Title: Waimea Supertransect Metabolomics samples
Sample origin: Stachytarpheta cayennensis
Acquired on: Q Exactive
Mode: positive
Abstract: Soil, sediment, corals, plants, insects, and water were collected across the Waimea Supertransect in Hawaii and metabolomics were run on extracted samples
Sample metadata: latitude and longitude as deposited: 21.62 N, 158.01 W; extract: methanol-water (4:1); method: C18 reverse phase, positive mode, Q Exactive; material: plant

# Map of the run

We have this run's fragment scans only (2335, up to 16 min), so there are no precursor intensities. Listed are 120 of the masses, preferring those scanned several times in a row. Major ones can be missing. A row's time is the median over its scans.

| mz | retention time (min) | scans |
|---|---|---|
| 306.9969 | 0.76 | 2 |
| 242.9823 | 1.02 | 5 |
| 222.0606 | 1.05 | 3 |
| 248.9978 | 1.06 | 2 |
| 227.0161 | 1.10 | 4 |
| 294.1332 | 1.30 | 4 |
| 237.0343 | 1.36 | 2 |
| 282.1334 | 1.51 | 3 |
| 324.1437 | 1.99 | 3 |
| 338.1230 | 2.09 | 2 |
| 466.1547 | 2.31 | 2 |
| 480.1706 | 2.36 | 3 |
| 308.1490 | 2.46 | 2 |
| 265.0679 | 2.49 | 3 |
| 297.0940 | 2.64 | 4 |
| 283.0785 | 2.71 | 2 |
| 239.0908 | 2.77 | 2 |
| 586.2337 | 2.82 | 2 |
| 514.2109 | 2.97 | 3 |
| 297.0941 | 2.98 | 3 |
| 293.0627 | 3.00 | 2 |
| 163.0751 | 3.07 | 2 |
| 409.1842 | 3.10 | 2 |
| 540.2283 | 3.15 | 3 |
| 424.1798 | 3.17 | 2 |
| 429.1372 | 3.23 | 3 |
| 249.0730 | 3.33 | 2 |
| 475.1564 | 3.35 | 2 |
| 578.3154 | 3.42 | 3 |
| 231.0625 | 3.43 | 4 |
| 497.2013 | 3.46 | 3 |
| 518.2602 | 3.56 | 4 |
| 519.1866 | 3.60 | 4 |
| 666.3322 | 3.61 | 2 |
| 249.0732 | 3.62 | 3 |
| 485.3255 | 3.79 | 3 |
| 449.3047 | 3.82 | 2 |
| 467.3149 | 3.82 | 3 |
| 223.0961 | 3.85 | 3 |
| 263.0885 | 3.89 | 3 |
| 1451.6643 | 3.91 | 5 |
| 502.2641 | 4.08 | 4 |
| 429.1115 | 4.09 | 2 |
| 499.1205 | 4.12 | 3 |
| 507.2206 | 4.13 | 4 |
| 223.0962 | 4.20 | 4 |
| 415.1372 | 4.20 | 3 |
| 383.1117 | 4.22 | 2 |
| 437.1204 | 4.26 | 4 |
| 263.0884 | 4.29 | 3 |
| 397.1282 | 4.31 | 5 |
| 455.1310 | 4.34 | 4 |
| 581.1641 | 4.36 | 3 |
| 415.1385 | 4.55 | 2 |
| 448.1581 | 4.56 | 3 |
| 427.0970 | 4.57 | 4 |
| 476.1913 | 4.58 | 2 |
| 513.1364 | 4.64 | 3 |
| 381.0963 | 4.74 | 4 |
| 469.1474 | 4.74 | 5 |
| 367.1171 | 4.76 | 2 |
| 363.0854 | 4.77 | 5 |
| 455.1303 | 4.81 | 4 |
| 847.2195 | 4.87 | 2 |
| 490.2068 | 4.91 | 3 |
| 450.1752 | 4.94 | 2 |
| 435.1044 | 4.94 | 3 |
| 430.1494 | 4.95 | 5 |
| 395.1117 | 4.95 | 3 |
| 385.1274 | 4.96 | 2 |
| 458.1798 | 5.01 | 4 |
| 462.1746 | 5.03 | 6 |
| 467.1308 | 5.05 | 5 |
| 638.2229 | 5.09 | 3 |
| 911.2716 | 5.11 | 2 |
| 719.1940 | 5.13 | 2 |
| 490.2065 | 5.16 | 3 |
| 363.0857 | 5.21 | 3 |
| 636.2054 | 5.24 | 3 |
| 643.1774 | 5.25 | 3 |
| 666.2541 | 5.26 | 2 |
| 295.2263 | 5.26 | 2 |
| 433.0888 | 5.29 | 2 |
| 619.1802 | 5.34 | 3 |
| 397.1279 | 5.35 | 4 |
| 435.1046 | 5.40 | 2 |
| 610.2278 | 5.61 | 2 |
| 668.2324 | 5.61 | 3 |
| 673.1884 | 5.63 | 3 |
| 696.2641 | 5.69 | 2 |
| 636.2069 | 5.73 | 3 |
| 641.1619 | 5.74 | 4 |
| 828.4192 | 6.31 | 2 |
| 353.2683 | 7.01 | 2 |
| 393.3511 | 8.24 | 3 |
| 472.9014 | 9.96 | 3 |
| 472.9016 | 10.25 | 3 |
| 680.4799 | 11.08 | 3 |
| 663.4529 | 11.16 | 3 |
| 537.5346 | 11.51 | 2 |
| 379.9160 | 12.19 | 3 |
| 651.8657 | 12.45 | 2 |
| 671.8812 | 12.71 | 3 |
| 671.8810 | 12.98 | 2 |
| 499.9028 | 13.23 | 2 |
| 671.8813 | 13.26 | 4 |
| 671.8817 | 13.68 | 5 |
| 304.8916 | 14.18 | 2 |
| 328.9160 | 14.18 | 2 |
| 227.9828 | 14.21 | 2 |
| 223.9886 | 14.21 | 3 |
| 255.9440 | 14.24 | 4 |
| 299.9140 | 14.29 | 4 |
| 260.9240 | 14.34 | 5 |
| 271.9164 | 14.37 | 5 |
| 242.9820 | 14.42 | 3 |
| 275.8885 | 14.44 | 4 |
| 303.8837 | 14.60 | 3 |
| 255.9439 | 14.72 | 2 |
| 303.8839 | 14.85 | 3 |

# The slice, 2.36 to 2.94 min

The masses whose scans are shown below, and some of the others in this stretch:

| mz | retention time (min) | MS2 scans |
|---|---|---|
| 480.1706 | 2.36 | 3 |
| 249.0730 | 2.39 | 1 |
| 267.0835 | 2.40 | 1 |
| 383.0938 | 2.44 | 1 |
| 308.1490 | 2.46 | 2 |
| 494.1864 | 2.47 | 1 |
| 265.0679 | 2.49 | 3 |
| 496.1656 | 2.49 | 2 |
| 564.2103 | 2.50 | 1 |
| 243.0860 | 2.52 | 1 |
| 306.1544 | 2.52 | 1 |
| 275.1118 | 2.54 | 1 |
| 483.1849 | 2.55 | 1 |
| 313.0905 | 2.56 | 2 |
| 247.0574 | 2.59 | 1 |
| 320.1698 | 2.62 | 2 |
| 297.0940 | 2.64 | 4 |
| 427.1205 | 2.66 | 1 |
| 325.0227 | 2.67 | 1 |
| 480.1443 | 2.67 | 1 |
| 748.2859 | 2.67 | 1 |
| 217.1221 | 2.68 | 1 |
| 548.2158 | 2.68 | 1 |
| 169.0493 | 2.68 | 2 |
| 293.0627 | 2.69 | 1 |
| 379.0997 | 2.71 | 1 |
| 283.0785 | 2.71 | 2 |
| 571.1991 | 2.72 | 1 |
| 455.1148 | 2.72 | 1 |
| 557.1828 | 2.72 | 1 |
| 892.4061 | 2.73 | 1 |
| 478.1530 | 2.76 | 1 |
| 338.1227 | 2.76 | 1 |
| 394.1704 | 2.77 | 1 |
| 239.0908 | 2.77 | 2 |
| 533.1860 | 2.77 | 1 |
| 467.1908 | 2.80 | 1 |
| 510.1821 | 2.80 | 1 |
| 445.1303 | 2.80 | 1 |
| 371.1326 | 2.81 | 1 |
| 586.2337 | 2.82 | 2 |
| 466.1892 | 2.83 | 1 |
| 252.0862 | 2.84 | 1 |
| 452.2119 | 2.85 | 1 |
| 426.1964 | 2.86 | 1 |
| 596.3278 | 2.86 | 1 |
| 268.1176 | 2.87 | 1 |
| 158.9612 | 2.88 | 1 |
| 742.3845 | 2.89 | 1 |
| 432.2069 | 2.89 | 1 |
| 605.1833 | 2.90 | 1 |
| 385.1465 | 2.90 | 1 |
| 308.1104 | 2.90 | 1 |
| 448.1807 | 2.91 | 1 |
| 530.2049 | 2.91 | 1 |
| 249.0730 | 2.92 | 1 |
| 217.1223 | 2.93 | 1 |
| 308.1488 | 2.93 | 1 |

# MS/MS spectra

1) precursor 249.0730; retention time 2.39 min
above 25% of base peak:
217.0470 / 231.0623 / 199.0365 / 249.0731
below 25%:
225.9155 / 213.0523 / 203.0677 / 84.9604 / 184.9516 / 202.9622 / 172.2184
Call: C11H14NaO5+; most likely C11H14O5 as [M+Na]+. No structure assigned. Likely class: Prenol lipids.
Peaks:
- 203.0677: C10H12NaO3+ (CH2O2 lost)
- 217.0470: C10H10NaO4+ (CH4O lost)
- 231.0623: C11H12NaO4+ (H2O lost)
- 249.0731: precursor
Candidates for C11H14O5 [M+Na]+, with the chance of each:
- 0.37 Genipin, COC(=O)C1=COC(O)C2C(CO)=CCC12
- 0.63 something else

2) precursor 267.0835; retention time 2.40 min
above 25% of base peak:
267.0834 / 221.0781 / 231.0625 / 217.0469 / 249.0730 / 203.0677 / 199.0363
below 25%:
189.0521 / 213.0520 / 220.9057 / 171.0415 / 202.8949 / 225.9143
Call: Ion formula C11H16NaO6+; adduct and structure open. Another ion of the same compound would help confirm this.
Peaks:
- 189.0521: C9H10NaO3+ (C2H6O3 lost)
- 203.0677: C10H12NaO3+ (CH2O2 + H2O lost)
- 221.0781: C10H14NaO4+ (CH2O2 lost)
- 249.0730: C11H14NaO5+ (H2O lost)
- 267.0834: precursor

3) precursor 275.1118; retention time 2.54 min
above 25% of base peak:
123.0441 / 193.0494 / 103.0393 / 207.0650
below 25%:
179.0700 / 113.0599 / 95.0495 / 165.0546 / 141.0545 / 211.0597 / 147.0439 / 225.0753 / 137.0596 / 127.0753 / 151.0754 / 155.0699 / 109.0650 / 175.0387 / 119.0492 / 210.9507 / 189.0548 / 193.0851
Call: C12H19O7+; most likely C12H18O7 as [M+H]+. No structure assigned.
Peaks:
- 95.0495: C6H7O+ (C6H12O6 lost)
- 103.0393: C4H7O3+ (C8H12O4 lost)
- 109.0650: C7H9O+ (C5H10O6 lost)
- 113.0599: C6H9O2+ (C6H10O5 lost)
- 123.0441: C7H7O2+ (C5H12O5 lost)
- 127.0753: C7H11O2+ (C5H8O5 lost)
- 137.0596: C8H9O2+ (C4H10O5 lost)
- 141.0545: C7H9O3+ (C5H10O4 lost)
- 147.0439: C9H7O2+
- 151.0754: C9H11O2+ (C3H8O5 lost)
- 155.0699: C8H11O3+ (C4H8O4 lost)
- 165.0546: C9H9O3+
- 175.0387: C10H7O3+
- 179.0700: C10H11O3+
- 193.0494: C10H9O4+
- 207.0650: C11H11O4+
- 211.0597: C10H11O5+
- 225.0753: C11H13O5+

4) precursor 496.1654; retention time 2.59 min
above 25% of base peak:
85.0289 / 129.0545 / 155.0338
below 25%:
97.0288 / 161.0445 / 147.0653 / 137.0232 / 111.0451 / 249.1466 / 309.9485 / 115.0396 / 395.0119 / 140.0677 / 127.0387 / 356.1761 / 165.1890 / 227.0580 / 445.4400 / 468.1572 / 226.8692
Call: C19H30NO14+; most likely C19H26O14 as [M+NH4]+. No structure assigned.
Peaks:
- 85.0289: C4H5O2+
- 97.0288: C5H5O2+
- 111.0451: C6H7O2+
- 115.0396: C5H7O3+
- 129.0545: C6H9O3+
- 137.0232: C7H5O3+
- 147.0653: C6H11O4+
- 155.0338: C7H7O4+
- 161.0445: C6H9O5+

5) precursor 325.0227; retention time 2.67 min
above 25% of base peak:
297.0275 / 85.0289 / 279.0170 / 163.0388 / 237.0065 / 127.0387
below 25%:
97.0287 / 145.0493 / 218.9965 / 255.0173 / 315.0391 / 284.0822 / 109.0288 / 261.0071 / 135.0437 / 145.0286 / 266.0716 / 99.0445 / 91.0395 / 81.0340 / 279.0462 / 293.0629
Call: Losses from the precursor: CO to 297.0275, CH2O2 to 279.0170. Ranked ion formulas (unconfirmed): C10H13O10S+ 0.52. The first would be C10H12O10S as [M+H]+. Assuming C10H13O10S+: fragments: 297.0275 C9H13O9S+, 279.0170 C9H11O8S+, 261.0071 C9H9O7S+, 255.0173 C7H11O8S+, 237.0065 C7H9O7S+, 218.9965 C7H7O6S+, 163.0388 C9H7O3+, 145.0493 C6H9O4+, 145.0286 C9H5O2+, 135.0437 C8H7O2+, 127.0387 C6H7O3+, 109.0288 C6H5O2+, 99.0445 C5H7O2+, 97.0287 C5H5O2+, 91.0395 C3H7O3+, 85.0289 C4H5O2+, 81.0340 C5H5O+. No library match.

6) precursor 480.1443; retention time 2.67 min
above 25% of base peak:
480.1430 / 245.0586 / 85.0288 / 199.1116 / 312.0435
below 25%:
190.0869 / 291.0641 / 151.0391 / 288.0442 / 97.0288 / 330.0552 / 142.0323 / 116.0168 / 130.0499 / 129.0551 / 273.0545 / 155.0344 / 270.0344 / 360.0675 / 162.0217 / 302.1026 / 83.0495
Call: Small ions: 155.0344 C7H7O4+, 130.0499 C5H8NO3+, 129.0551 C6H9O3+, 97.0288 C5H5O2+, 85.0288 C4H5O2+, 83.0495 C5H7O+. No confident formula. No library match.

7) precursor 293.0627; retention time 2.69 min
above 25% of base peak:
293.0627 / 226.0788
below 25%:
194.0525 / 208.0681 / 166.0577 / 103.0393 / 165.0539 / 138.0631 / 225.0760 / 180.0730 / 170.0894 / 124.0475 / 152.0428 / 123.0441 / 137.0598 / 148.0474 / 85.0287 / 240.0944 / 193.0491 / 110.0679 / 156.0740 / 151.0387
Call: Ion formula C12H14NaO7+; adduct and structure open. Another ion of the same compound would help confirm this.

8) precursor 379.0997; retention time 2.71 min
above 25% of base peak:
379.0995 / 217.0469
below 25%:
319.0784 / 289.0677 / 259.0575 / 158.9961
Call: C16H20NaO9+; most likely C16H20O9 as [M+Na]+. No structure assigned.
Peaks:
- 217.0469: C10H10NaO4+ (C6H10O5 lost)
- 259.0575: C12H12NaO5+ (C4H8O4 lost)
- 289.0677: C13H14NaO6+ (C3H6O3 lost)
- 319.0784: C14H16NaO7+ (C2H4O2 lost)
- 379.0995: precursor
Candidates for C16H20O9 [M+Na]+, with the chance of each:
- 0.13 Gentiopicroside, C=CC1C2=CCOC(=O)C2=COC1OC1OC(CO)C(O)C(O)C1O
- 0.03 CCC(=O)c1ccc(O)c(C(=O)OCC2OC(O)C(O)C(O)C2O)c1
- 0.03 HY-N2723, COc1cc(C=CC(=O)OCC2OC(O)C(O)C(O)C2O)ccc1O
- 0.81 something else

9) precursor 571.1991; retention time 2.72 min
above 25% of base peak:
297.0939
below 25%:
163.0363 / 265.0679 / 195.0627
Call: Ion formula C24H36NaO14+; adduct and structure open.
Peaks:
- 163.0363: C7H8NaO3+
- 195.0627: C8H12NaO4+
- 265.0679: C11H14NaO6+
- 297.0939: C12H18NaO7+

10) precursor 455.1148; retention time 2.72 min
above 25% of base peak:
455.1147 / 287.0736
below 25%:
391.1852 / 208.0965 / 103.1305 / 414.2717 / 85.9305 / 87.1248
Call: Ion formula C18H24NaO12+; adduct and structure open. A better scan would help confirm this.

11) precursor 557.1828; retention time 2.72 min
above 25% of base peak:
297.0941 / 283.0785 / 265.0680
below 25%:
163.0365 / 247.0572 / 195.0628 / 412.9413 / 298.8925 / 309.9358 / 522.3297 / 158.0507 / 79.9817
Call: Tentative composition C23H34NaO14+.
Peaks:
- 163.0365: C7H8NaO3+
- 195.0628: C8H12NaO4+
- 247.0572: C11H12NaO5+
- 265.0680: C11H14NaO6+
- 283.0785: C11H16NaO7+
- 297.0941: C12H18NaO7+

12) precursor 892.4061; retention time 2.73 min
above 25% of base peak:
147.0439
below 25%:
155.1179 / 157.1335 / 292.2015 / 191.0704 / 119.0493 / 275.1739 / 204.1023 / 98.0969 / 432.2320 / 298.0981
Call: Tentative composition C43H62N3O17+.
Peaks:
- 98.0969: C6H12N+
- 119.0493: C8H7O+
- 147.0439: C9H7O2+
- 155.1179: C8H15N2O+
- 157.1335: C8H17N2O+
- 191.0704: C11H11O3+
- 204.1023: C12H14NO2+
- 292.2015: C16H26N3O2+
- 432.2320: C31H30NO+

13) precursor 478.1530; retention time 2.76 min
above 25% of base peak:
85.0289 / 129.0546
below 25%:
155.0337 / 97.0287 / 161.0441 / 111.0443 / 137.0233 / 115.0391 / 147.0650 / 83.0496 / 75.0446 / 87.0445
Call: Reads as magnesium adduct ion (MgC15H33NO12Cl+).

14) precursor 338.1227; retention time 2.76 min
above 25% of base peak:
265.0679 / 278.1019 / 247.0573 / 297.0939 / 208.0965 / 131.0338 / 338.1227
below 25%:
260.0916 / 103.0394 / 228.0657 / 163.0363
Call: Losses from the precursor: C2H4O2 to 278.1019. Small ions: 131.0338 C5H7O4+. No confident formula. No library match.

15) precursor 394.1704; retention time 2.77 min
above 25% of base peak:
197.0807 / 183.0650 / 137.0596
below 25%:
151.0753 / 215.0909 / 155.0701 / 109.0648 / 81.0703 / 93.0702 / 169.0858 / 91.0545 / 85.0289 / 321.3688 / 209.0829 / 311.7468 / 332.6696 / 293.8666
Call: C16H28NO10+; most likely C16H24O10 as [M+NH4]+. No structure assigned.
Peaks:
- 81.0703: C6H9+
- 91.0545: C7H7+
- 93.0702: C7H9+
- 109.0648: C7H9O+
- 137.0596: C8H9O2+
- 151.0753: C9H11O2+
- 155.0701: C8H11O3+
- 169.0858: C9H13O3+
- 183.0650: C9H11O4+
- 197.0807: C10H13O4+ (C6H15NO6 lost)
- 215.0909: C10H15O5+ (C6H13NO5 lost)
Candidates for C16H24O10 [M+NH4]+, with the chance of each:
- 0.13 COC(=O)C1C2CCC(O2)C1(C)C(=O)OC1OC(CO)C(O)C(O)C1O
- 0.87 something else

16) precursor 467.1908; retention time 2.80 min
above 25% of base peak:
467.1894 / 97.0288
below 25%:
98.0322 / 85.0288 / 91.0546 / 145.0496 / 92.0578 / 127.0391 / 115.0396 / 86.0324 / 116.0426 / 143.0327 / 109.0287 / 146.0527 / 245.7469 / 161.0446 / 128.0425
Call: Small ions: 145.0496 C6H9O4+, 127.0391 C6H7O3+, 97.0288 C5H5O2+, 91.0546 C7H7+, 85.0288 C4H5O2+. Often a marker: 91.0546 (benzyl or tropylium); isomers are possible. No confident formula. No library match.

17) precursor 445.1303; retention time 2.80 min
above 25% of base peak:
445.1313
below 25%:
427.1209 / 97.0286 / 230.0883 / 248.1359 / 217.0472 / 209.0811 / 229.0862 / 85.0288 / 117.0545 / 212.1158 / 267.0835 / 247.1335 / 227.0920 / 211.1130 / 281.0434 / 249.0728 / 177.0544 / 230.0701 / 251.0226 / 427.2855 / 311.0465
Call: C17H26NaO12+; most likely C17H26O12 as [M+Na]+. No structure assigned. Likely class: Prenol lipids. A better scan would help confirm this.
Peaks:
- 85.0288: C4H5O2+
- 97.0286: C5H5O2+
- 117.0545: C5H9O3+
- 177.0544: C10H9O3+
- 209.0811: C11H13O4+
- 217.0472: C10H10NaO4+
- 227.0920: C11H15O5+
- 229.0862: C14H13O3+
- 247.1335: C15H19O3+
- 249.0728: C11H14NaO5+ (C6H12O7 lost)
- 267.0835: C11H16NaO6+ (C6H10O6 lost)
- 427.1209: C17H24NaO11+ (H2O lost)
- 445.1313: precursor

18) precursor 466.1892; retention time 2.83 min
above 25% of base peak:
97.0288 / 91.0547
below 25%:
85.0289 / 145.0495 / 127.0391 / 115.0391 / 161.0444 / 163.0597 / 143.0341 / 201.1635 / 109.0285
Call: Tentative composition C17H33NNaO12+. Another ion of the same compound would help confirm this.
Peaks:
- 85.0289: C4H5O2+
- 91.0547: C7H7+
- 97.0288: C5H5O2+
- 115.0391: C5H7O3+
- 127.0391: C6H7O3+
- 145.0495: C6H9O4+
- 161.0444: C6H9O5+

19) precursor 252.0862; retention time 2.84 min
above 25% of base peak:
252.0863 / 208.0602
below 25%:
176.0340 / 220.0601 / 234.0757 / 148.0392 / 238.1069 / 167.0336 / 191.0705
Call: Tentative composition C12H14NO5+.
Peaks:
- 148.0392: C8H6NO2+ (C4H8O3 lost)
- 167.0336: C8H7O4+ (C4H7NO lost)
- 176.0340: C9H6NO3+ (C3H8O2 lost)
- 208.0602: C10H10NO4+ (C2H4O lost)
- 220.0601: C11H10NO4+ (CH4O lost)
- 234.0757: C12H12NO4+ (H2O lost)
- 252.0863: precursor

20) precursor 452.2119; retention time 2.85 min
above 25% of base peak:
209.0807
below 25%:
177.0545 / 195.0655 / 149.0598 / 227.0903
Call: [M+NH4]+ of C19H30O11; a weak lead is 7-O-Ethylmorroniside, CCOC1CC2C(C(=O)OC)=COC(OC3OC(CO)C(O)C(O)C3O)C2C(C)O1 or something close to it. Likely class: Prenol lipids.
Peaks:
- 149.0598: C9H9O2+
- 177.0545: C10H9O3+
- 195.0655: C10H11O4+
- 209.0807: C11H13O4+
Candidates for C19H30O11 [M+NH4]+, with the chance of each:
- 0.36 7-O-Ethylmorroniside, CCOC1CC2C(C(=O)OC)=COC(OC3OC(CO)C(O)C(O)C3O)C2C(C)O1
- 0.04 Secologanin dimethyl acetal, C=CC1C(OC2OC(CO)C(O)C(O)C2O)OC=C(C(=O)OC)C1CC(OC)OC
- 0.04 CCOC1CC(C)(O)C2C(OC3OC(CO)C(O)C(O)C3O)OC=C(C(=O)OC)C12 (in silico)
- 0.03 CCOC1(C)CC(O)C2C(C(=O)OC)=COC(OC3OC(CO)C(O)C(O)C3O)C21 (in silico)
- 0.53 something else

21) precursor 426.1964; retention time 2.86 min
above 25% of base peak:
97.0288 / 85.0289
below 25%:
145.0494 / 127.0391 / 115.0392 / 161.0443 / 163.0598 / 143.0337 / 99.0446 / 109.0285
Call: C17H32NO11+; most likely C17H28O11 as [M+NH4]+. No structure assigned.
Peaks:
- 85.0289: C4H5O2+
- 97.0288: C5H5O2+
- 115.0392: C5H7O3+
- 127.0391: C6H7O3+
- 145.0494: C6H9O4+
- 161.0443: C6H9O5+
- 163.0598: C6H11O5+

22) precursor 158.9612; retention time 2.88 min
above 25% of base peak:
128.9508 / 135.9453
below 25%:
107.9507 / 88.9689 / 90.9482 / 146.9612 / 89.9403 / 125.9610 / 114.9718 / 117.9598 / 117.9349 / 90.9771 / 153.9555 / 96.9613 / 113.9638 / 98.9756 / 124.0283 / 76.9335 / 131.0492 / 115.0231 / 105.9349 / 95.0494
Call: Likely inorganic or metal-containing ion.

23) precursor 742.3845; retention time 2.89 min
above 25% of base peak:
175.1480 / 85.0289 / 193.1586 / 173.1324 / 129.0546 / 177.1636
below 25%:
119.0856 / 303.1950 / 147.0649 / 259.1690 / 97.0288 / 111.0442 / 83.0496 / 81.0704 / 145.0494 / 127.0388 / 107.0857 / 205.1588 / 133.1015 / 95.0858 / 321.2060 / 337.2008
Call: C33H60NO17+; most likely C33H56O17 as [M+NH4]+. No structure assigned.
Peaks:
- 81.0704: C6H9+
- 83.0496: C5H7O+
- 85.0289: C4H5O2+
- 95.0858: C7H11+
- 97.0288: C5H5O2+
- 107.0857: C8H11+
- 111.0442: C6H7O2+
- 119.0856: C9H11+
- 127.0388: C6H7O3+
- 129.0546: C6H9O3+
- 133.1015: C10H13+
- 145.0494: C6H9O4+
- 147.0649: C6H11O4+
- 173.1324: C13H17+
- 175.1480: C13H19+
- 177.1636: C13H21+
- 193.1586: C13H21O+
- 205.1588: C14H21O+
- 259.1690: C17H23O2+
- 303.1950: C19H27O3+
- 321.2060: C19H29O4+
- 337.2008: C19H29O5+

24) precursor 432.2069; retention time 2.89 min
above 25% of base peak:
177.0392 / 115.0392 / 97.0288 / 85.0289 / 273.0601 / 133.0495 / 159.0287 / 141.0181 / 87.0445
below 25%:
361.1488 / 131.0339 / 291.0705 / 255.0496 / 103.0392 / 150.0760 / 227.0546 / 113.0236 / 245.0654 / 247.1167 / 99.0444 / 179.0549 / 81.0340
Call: C16H34NO12+; most likely C16H30O12 as [M+NH4]+. No structure assigned.
Peaks:
- 81.0340: C5H5O+
- 85.0289: C4H5O2+
- 87.0445: C4H7O2+
- 97.0288: C5H5O2+
- 99.0444: C5H7O2+
- 103.0392: C4H7O3+
- 113.0236: C5H5O3+
- 115.0392: C5H7O3+
- 131.0339: C5H7O4+
- 133.0495: C5H9O4+
- 141.0181: C6H5O4+
- 150.0760: C5H12NO4+
- 159.0287: C6H7O5+
- 177.0392: C6H9O6+
- 179.0549: C6H11O6+
- 227.0546: C10H11O6+
- 361.1488: C16H25O9+

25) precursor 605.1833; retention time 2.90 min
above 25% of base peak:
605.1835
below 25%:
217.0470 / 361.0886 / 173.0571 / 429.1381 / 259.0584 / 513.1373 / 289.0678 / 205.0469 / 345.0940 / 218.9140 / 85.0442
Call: C27H34NaO14+; most likely C27H34O14 as [M+Na]+. No structure assigned.
Peaks:
- 173.0571: C9H10NaO2+
- 205.0469: C9H10NaO4+
- 217.0470: C10H10NaO4+
- 259.0584: C12H12NaO5+
- 289.0678: C13H14NaO6+
- 345.0940: C16H18NaO7+
- 361.0886: C16H18NaO8+
- 429.1381: C17H26NaO11+ (C10H8O3 lost)
- 513.1373: C24H26NaO11+ (C3H8O3 lost)
- 605.1835: precursor

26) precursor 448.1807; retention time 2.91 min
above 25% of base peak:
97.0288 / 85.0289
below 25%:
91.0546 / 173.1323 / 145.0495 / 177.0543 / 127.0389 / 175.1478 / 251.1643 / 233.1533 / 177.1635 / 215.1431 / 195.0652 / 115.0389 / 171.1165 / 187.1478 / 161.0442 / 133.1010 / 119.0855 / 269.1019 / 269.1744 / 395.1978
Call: C19H30NO11+; most likely C19H26O11 as [M+NH4]+. No structure assigned.
Peaks:
- 85.0289: C4H5O2+
- 91.0546: C7H7+
- 97.0288: C5H5O2+
- 115.0389: C5H7O3+
- 119.0855: C9H11+
- 127.0389: C6H7O3+
- 133.1010: C10H13+
- 145.0495: C6H9O4+
- 161.0442: C6H9O5+
- 171.1165: C13H15+
- 173.1323: C13H17+
- 175.1478: C13H19+
- 177.0543: C10H9O3+
- 177.1635: C13H21+
- 187.1478: C14H19+
- 195.0652: C10H11O4+
- 215.1431: C15H19O+
- 233.1533: C15H21O2+
- 251.1643: C15H23O3+ (C4H7NO8 lost)
- 269.1019: C13H17O6+ (C6H13NO5 lost)
- 269.1744: C15H25O4+ (C4H5NO7 lost)

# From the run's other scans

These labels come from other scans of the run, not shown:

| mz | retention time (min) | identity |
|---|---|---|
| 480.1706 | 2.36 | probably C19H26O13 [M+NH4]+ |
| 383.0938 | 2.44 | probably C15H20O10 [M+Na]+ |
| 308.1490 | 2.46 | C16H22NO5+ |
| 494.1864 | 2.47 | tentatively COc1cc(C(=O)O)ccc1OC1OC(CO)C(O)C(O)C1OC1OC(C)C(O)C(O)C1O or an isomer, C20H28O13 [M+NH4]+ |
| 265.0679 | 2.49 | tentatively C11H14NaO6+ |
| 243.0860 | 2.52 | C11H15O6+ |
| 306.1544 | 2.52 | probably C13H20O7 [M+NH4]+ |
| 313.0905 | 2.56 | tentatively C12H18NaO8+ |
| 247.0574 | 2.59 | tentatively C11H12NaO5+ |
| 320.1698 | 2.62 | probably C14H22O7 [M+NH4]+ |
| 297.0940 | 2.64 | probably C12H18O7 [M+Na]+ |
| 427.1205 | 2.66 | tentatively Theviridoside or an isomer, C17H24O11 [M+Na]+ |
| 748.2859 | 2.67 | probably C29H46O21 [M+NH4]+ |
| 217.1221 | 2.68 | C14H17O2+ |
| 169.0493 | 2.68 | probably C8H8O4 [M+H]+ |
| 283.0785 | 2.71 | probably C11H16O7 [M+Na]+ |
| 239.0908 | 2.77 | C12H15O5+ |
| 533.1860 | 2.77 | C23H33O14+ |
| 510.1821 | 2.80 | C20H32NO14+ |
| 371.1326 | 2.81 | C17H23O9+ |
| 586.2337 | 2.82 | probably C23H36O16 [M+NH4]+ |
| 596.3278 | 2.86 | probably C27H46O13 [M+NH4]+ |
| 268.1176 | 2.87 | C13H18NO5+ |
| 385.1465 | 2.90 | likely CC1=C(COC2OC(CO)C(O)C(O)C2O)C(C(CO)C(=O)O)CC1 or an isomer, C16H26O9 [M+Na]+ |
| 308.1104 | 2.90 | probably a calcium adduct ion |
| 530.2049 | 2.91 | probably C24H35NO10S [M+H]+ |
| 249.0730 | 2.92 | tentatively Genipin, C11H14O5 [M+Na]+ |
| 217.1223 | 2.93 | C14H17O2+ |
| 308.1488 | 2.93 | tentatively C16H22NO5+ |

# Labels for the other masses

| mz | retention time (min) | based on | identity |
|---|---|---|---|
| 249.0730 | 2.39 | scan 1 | probably C11H14O5 [M+Na]+ |
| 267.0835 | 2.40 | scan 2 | probably C11H16NaO6+ |
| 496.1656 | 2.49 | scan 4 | probably C19H26O14 [M+NH4]+ |
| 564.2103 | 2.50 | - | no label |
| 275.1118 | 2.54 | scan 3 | probably C12H18O7 [M+H]+ |
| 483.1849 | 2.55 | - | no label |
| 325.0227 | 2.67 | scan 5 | no label |
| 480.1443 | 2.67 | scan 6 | no label |
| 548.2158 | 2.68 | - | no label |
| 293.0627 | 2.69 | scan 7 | probably C12H14NaO7+ |
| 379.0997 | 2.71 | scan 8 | probably C16H20O9 [M+Na]+ |
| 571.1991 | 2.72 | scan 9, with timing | probably [2M+Na]+ of the molecule that gives 297.0940 (C12H18O7) |
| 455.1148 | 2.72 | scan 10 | probably C18H24NaO12+ |
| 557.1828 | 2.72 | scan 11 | tentatively C23H34NaO14+ |
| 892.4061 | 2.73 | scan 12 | tentatively C43H62N3O17+ |
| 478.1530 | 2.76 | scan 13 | probably a magnesium adduct ion |
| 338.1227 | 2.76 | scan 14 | no label |
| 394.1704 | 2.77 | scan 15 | probably C16H24O10 [M+NH4]+ |
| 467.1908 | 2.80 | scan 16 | no label |
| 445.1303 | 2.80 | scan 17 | probably C17H26O12 [M+Na]+ |
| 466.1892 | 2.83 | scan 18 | tentatively C17H33NNaO12+ |
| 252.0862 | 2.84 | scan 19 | tentatively C12H14NO5+ |
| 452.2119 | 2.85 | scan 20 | tentatively 7-O-Ethylmorroniside or an isomer, C19H30O11 [M+NH4]+ |
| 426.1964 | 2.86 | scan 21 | probably C17H28O11 [M+NH4]+ |
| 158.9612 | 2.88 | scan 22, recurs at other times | probably an inorganic or metal-containing ion (perhaps background, or a peak's tail) |
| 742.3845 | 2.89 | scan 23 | probably C33H56O17 [M+NH4]+ |
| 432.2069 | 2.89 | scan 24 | probably C16H30O12 [M+NH4]+ |
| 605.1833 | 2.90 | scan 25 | probably C27H34O14 [M+Na]+ |
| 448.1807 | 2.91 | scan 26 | probably C19H26O11 [M+NH4]+ |

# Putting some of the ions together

- At 2.64 min, 2 masses probably come from one molecule, C12H18O7: 297.0940 [M+Na]+ and 571.1991 [2M+Na]+.